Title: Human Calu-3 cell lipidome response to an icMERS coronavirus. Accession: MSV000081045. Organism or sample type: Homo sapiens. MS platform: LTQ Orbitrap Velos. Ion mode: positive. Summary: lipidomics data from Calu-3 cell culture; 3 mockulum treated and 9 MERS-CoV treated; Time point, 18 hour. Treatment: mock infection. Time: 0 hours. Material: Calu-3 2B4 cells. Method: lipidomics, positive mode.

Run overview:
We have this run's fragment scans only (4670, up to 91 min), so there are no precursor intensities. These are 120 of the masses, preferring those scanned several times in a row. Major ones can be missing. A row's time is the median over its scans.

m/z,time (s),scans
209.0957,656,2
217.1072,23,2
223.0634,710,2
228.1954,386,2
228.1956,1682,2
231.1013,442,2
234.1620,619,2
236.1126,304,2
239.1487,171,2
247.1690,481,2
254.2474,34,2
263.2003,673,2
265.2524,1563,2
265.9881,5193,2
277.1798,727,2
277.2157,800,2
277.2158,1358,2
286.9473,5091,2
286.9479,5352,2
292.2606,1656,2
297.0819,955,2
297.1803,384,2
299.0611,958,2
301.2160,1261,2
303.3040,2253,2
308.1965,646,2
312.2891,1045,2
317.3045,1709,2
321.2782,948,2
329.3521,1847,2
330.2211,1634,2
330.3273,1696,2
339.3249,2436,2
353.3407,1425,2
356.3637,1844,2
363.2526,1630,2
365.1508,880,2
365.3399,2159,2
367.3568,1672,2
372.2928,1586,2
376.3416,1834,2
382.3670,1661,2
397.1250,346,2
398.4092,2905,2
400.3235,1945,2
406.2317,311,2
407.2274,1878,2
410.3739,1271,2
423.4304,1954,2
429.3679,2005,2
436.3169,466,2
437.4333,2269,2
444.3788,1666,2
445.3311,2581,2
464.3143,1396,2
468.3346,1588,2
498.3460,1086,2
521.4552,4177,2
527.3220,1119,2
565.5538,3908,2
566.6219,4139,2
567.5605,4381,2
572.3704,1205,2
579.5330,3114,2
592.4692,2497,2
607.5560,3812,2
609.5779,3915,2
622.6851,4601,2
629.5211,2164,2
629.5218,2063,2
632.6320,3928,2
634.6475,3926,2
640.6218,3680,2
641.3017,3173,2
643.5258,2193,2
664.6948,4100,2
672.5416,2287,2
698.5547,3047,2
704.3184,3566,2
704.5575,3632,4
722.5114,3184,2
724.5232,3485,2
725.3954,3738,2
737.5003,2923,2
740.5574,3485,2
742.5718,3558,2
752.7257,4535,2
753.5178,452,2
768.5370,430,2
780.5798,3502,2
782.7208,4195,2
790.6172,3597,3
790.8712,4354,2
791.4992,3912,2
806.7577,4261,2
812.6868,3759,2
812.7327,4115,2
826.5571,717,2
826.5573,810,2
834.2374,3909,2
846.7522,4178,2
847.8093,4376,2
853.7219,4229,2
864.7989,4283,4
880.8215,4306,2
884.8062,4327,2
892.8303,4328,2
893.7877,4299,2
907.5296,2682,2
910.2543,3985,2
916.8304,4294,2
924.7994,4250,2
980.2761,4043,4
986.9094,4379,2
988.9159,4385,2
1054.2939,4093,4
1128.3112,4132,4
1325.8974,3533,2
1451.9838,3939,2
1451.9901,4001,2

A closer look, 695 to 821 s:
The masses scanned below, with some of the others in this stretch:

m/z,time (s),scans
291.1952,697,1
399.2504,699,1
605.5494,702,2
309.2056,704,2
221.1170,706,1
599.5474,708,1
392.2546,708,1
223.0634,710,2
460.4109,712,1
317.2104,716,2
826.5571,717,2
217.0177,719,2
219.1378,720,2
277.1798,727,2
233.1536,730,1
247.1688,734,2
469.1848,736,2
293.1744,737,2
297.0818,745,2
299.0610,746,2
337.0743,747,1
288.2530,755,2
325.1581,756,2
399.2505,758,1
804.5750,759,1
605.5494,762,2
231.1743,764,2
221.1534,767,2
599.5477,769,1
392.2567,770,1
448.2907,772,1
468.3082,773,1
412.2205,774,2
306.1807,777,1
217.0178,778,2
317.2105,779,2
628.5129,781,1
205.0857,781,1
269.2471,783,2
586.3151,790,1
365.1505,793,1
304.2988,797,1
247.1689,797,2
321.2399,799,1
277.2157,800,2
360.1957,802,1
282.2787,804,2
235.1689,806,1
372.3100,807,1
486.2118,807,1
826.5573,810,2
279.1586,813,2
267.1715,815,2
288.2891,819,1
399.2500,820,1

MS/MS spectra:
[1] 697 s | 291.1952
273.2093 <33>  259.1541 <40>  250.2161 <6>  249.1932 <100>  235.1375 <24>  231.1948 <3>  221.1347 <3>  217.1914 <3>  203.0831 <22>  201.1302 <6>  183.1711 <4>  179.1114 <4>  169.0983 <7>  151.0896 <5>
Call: Ion formula C18H27O3+; adduct and structure open. This scan alone may not settle the call. Much of the strong signal is not assigned to this ion.

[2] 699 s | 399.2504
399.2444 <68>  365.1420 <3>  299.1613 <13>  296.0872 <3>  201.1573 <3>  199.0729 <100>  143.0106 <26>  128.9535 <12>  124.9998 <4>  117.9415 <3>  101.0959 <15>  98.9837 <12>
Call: [M+H]+ of C18H39O7P, probably Tri(butoxyethyl)phosphate, CCCCOCCOP(=O)(OCCOCCCC)OCCOCCCC.
Fragment ions:
- 98.9837 = H4O4P+
- 101.0959 = C6H13O+ from *CCOCCCC
- 124.9998 = C2H6O4P+
- 143.0106 = C2H8O5P+
- 199.0729 = C6H16O5P+
- 299.1613 = C12H28O6P+ from *OP(=O)(OCCOCCCC)OCCOCCCC
Possible structures for C18H39O7P [M+H]+ (probability):
- 0.89 Tri(butoxyethyl)phosphate, CCCCOCCOP(=O)(OCCOCCCC)OCCOCCCC
- 0.11 not listed

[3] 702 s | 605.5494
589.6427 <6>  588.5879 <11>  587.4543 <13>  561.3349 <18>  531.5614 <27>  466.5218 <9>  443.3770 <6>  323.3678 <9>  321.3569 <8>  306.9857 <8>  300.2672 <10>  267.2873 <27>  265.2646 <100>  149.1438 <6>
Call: Ion formula C39H73O4+; adduct and structure open. This scan alone may not settle the call. Much of the strong signal is not assigned to this ion.

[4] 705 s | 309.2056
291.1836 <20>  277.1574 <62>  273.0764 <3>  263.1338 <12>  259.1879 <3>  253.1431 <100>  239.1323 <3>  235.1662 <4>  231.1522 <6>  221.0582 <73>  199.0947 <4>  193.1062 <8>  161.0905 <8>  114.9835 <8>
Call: Ion formula C18H29O4+; adduct and structure open. This scan alone may not settle the call. Much of the strong signal is not assigned to this ion.

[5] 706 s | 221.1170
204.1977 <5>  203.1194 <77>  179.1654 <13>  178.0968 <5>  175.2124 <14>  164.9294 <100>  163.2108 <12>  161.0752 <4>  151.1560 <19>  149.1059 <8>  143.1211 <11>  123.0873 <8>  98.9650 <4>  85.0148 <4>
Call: Ion formula C13H17O3+; adduct and structure open. This scan alone may not settle the call. Much of the strong signal is not assigned to this ion.

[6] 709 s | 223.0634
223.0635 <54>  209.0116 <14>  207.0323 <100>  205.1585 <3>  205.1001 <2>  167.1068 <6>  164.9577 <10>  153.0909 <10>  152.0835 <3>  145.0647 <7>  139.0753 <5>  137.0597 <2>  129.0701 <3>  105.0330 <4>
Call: Likely siloxane background ion.

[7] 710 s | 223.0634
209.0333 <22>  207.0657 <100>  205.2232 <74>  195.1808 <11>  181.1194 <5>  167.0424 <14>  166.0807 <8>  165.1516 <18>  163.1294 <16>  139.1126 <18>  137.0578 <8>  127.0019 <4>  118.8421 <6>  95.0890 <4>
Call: Likely siloxane background ion. This scan alone may not settle the call.

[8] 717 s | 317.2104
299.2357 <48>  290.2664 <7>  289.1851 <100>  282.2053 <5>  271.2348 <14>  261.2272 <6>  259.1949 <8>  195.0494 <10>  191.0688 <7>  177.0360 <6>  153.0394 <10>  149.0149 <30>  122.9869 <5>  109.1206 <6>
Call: Tentative composition C20H29O3+. This scan alone may not settle the call. Much of the strong signal is not assigned to this ion.

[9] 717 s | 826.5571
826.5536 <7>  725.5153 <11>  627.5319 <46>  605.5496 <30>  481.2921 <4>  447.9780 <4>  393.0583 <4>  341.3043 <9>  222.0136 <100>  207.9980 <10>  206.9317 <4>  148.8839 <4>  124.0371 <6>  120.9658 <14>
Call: Tentative composition C43H82NNaO10P+.
Fragment ions:
- 124.0371 = C4H7NNaO2+
- 207.9980 = C3H8NNaO6P+
- 222.0136 = C4H10NNaO6P+
- 341.3043 = C21H41O3+
- 826.5536 = precursor
Possible structures for C43H82NO10P [M+Na]+ (probability):
- 0.07 CCCCCCCCC=CCCCCCCCC(=O)OC(COC(=O)CCCCCCCCCCCCCCCCC)COP(=O)(O)OCCNCC(=O)O
- 0.06 PT(18:0/18:1(9Z)), CCCCCCCCC=CCCCCCCCC(=O)OC(COC(=O)CCCCCCCCCCCCCCCCC)COP(=O)(O)OC(C)C(N)C(=O)O
- 0.87 not listed

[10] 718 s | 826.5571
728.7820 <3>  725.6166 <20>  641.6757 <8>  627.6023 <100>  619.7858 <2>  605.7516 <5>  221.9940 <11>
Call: Tentative composition C43H82NNaO10P+. Another ion of the same compound would help confirm this.
Fragment ions:
- 221.9940 = C9H5NO4P+
- 627.6023 = C41H80NaO2+

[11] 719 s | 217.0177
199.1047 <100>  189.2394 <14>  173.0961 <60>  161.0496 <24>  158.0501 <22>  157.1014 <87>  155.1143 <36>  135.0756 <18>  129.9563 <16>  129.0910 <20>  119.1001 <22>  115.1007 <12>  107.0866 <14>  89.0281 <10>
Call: Not annotated.

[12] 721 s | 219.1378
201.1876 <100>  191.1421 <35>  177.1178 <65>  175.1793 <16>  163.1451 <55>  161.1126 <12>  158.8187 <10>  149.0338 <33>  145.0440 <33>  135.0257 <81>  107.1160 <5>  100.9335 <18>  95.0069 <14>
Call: Ion formula C14H19O2+; adduct and structure open. This scan alone may not settle the call. Much of the strong signal is not assigned to this ion.

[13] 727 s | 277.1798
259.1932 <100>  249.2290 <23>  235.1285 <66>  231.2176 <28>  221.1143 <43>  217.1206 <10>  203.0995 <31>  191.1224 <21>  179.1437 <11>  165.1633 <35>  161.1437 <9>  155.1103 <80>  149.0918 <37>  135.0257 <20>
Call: Ion formula C17H25O3+; adduct and structure open. This scan alone may not settle the call. Much of the strong signal is not assigned to this ion.

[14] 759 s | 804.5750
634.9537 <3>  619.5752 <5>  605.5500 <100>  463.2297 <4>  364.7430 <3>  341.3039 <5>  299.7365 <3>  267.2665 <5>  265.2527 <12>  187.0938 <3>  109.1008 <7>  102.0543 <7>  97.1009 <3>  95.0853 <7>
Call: Ion formula C43H83NO10P+; adduct and structure open.
Fragment ions:
- 95.0853 = C7H11+
- 102.0543 = C4H8NO2+
- 109.1008 = C8H13+
- 265.2527 = C18H33O+
- 341.3039 = C21H41O3+
- 605.5500 = C39H73O4+

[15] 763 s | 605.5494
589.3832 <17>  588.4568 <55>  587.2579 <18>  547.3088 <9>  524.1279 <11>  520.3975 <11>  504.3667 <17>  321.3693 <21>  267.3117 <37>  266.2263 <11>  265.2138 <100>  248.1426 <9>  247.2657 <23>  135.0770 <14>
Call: Ion formula C39H73O4+; adduct and structure open. This scan alone may not settle the call. Much of the strong signal is not assigned to this ion.

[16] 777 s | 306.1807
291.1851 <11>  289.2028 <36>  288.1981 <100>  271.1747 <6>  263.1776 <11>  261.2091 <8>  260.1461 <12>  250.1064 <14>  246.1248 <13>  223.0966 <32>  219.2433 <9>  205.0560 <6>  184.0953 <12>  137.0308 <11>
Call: Tentative composition C16H24N3O3+. This scan alone may not settle the call. Much of the strong signal is not assigned to this ion.

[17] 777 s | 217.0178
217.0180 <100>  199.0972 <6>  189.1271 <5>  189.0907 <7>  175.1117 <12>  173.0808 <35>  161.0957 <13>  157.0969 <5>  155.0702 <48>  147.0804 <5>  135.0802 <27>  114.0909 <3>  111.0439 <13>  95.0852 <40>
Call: Small ions: 111.0439 C6H7O2+.

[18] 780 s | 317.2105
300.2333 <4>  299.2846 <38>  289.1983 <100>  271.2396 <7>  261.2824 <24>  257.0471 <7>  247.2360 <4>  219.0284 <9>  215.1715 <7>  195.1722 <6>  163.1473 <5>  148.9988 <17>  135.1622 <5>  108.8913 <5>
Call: Ion formula C20H29O3+; adduct and structure open. This scan alone may not settle the call. Much of the strong signal is not assigned to this ion.

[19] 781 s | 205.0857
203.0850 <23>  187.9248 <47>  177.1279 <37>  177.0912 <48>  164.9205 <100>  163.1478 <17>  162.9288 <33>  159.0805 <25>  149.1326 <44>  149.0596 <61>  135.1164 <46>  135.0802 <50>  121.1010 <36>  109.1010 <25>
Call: Tentative composition C12H13O3+. This spectrum alone may not be enough to confirm it.

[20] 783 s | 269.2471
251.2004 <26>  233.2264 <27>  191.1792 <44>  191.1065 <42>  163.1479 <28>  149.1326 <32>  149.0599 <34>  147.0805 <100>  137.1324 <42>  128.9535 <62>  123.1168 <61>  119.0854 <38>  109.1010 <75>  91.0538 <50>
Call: C17H33O2+; most likely C17H32O2 as [M+H]+. No structure assigned.
Fragment ions:
- 91.0538 = C7H7+
- 109.1010 = C8H13+
- 119.0854 = C9H11+
- 123.1168 = C9H15+
- 137.1324 = C10H17+
- 191.1792 = C14H23+
- 233.2264 = C17H29+ (2 H2O lost)

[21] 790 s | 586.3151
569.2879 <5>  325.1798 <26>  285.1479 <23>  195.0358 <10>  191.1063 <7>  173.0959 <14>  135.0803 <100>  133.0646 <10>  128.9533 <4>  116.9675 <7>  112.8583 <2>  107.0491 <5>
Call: C36H44NO6+; most likely C36H40O6 as [M+NH4]+. No structure assigned. Likely class: Benzene and substituted derivatives.
Fragment ions:
- 107.0491 = C7H7O+
- 133.0646 = C9H9O+
- 135.0803 = C9H11O+
- 173.0959 = C12H13O+
- 191.1063 = C12H15O2+
- 285.1479 = C18H21O3+
- 325.1798 = C21H25O3+
- 569.2879 = C36H41O6+ (NH3 lost)
Possible structures for C36H40O6 [M+NH4]+ (probability):
- 0.39 CC(C)(c1ccc(O)cc1)c1ccc(OCC(O)COc2ccc(C(C)(C)c3ccc(OCC4CO4)cc3)cc2)cc1
- 0.32 CC1(C)c2ccc(cc2)OCC(O)COc2ccc(cc2)C(C)(C)c2ccc(cc2)OCC(O)COc2ccc1cc2
- 0.29 not listed

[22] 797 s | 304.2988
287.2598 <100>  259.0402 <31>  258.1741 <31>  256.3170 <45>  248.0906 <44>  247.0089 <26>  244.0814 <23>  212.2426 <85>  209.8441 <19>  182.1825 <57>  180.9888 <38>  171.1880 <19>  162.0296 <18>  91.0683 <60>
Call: Tentative composition C21H38N+. Much of the strong signal is not assigned to this ion.

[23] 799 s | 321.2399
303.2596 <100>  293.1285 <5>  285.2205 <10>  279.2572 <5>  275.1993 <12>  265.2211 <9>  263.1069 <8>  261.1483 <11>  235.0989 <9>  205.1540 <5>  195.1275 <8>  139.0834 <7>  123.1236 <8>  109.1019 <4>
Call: Tentative composition C18H34NaO3+. Another ion of the same compound would help confirm this. Much of the strong signal is not assigned to this ion.

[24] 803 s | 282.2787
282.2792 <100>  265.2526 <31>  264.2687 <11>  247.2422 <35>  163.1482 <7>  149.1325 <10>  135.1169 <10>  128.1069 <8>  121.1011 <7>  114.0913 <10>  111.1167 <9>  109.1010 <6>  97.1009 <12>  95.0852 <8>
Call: A weak lead: FA 18:1 amide, C18H35NO, [M+H]+.
Fragment ions:
- 95.0852 = C7H11+
- 97.1009 = C7H13+
- 109.1010 = C8H13+
- 111.1167 = C8H15+
- 114.0913 = C6H12NO+
- 121.1011 = C9H13+
- 128.1069 = C7H14NO+
- 135.1169 = C10H15+
- 149.1325 = C11H17+
- 247.2422 = C18H31+ (H2O + NH3 lost)
- 264.2687 = C18H34N+ (H2O lost)
- 265.2526 = C18H33O+ (NH3 lost)
- 282.2792 = precursor

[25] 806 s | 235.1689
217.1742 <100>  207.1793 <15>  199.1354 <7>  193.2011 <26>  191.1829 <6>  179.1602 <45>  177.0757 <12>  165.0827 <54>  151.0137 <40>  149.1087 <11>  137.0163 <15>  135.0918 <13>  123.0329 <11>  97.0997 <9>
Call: Ion formula C15H23O2+; adduct and structure open. This scan alone may not settle the call. Much of the strong signal is not assigned to this ion.

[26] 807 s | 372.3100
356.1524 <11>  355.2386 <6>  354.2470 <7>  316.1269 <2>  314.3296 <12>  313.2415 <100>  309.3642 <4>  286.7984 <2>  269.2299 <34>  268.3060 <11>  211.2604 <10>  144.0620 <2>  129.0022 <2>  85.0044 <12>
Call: Tentative composition C21H42NO4+. Much of the strong signal is not assigned to this ion.

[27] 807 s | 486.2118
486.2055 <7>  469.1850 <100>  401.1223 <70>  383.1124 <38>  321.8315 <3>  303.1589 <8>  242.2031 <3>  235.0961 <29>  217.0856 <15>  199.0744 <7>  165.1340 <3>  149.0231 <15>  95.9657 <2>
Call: C26H32NO8+; most likely C26H28O8 as [M+NH4]+. No structure assigned.
Fragment ions:
- 149.0231 = C8H5O3+
- 199.0744 = C13H11O2+
- 217.0856 = C13H13O3+
- 235.0961 = C13H15O4+
- 303.1589 = C18H23O4+
- 383.1124 = C21H19O7+
- 401.1223 = C21H21O8+ (C5H11N lost)
- 469.1850 = C26H29O8+ (NH3 lost)
Possible structures for C26H28O8 [M+NH4]+ (probability):
- 0.17 CC1(C)COC(=O)c2cccc(c2)C(=O)OCC(C)(C)COC(=O)c2cccc(c2)C(=O)OC1
- 0.16 CC1(C)COC(=O)c2ccc(cc2)C(=O)OCC(C)(C)COC(=O)c2ccc(cc2)C(=O)OC1
- 0.15 O=C1OCCCCCOC(=O)c2ccc(cc2)C(=O)OCCCCCOC(=O)c2ccc1cc2
- 0.04 CC1(C)COC(=O)c2ccccc2C(=O)OCC(C)(C)COC(=O)c2ccccc2C(=O)OC1
- 0.48 not listed

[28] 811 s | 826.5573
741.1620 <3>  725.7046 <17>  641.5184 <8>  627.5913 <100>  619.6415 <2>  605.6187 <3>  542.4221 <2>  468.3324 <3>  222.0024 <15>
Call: A weak lead: PS 37:1, C43H82NO10P, [M+Na]+. Another ion of the same compound would help confirm this.
Fragment ions:
- 627.5913 = C39H79O5+

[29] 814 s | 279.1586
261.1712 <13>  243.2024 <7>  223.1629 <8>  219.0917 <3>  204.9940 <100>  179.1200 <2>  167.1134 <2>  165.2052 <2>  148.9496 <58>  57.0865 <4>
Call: Ion formula C16H23O4+; adduct and structure open. This scan alone may not settle the call. Much of the strong signal is not assigned to this ion.

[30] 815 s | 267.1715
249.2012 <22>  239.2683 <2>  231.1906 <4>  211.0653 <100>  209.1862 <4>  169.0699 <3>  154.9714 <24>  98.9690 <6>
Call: Tentative composition C12H28O4P+. Much of the strong signal is not assigned to this ion.

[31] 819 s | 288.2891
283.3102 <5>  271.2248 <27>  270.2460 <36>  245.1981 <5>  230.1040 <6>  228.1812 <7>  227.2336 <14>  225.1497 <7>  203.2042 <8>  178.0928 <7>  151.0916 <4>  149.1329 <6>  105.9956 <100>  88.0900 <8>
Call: Tentative composition C17H38NO2+. Much of the strong signal is not assigned to this ion.

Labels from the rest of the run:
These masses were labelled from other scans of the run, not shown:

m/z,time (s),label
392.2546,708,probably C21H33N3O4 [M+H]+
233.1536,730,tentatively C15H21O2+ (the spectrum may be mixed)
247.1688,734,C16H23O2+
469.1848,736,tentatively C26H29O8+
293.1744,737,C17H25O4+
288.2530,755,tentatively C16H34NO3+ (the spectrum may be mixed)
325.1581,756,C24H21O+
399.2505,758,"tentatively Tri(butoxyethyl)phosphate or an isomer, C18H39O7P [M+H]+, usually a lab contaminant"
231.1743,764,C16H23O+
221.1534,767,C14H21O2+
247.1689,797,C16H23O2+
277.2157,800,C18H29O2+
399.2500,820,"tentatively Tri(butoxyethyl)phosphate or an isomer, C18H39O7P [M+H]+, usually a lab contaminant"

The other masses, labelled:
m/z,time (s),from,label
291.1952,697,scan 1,probably C18H27O3+ (the spectrum may be mixed)
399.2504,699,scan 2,"likely Tri(butoxyethyl)phosphate, C18H39O7P [M+H]+, usually a lab contaminant"
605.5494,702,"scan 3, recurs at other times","probably C39H73O4+ (the spectrum may be mixed) (perhaps background, or a peak's tail)"
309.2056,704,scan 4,probably C18H29O4+ (the spectrum may be mixed)
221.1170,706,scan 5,probably C13H17O3+ (the spectrum may be mixed)
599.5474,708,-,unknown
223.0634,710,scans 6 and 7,probably a siloxane background ion
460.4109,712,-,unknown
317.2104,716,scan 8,tentatively C20H29O3+ (the spectrum may be mixed)
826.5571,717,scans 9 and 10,tentatively C43H82NNaO10P+
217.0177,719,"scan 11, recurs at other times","unknown (perhaps background, or a peak's tail)"
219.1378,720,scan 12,probably C14H19O2+ (the spectrum may be mixed)
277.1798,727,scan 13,probably C17H25O3+ (the spectrum may be mixed)
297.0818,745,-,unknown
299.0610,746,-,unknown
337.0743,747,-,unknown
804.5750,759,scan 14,C43H83NO10P+
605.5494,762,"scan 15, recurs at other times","probably C39H73O4+ (the spectrum may be mixed) (perhaps background, or a peak's tail)"
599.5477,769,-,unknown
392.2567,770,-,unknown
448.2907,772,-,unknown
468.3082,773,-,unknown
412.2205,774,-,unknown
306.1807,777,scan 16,tentatively C16H24N3O3+ (the spectrum may be mixed)
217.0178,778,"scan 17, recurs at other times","unknown (perhaps background, or a peak's tail)"
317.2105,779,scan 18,probably C20H29O3+ (the spectrum may be mixed)
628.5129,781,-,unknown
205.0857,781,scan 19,tentatively C12H13O3+
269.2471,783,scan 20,probably C17H32O2 [M+H]+
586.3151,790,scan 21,probably C36H40O6 [M+NH4]+
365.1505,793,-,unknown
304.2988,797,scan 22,tentatively C21H38N+ (the spectrum may be mixed)
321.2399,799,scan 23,tentatively C18H34NaO3+ (the spectrum may be mixed)
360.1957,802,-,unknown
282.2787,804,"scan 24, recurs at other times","tentatively FA 18:1 amide, C18H35NO [M+H]+, usually a lab contaminant (perhaps background, or a peak's tail)"
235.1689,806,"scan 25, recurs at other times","probably C15H23O2+ (the spectrum may be mixed) (perhaps background, or a peak's tail)"
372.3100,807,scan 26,tentatively C21H42NO4+ (the spectrum may be mixed)
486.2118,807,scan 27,probably C26H28O8 [M+NH4]+
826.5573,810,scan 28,"tentatively PS 37:1, C43H82NO10P [M+Na]+"
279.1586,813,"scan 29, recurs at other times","probably C16H23O4+ (the spectrum may be mixed) (perhaps background, or a peak's tail)"
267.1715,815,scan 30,tentatively C12H28O4P+ (the spectrum may be mixed)
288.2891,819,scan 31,tentatively C17H38NO2+ (the spectrum may be mixed)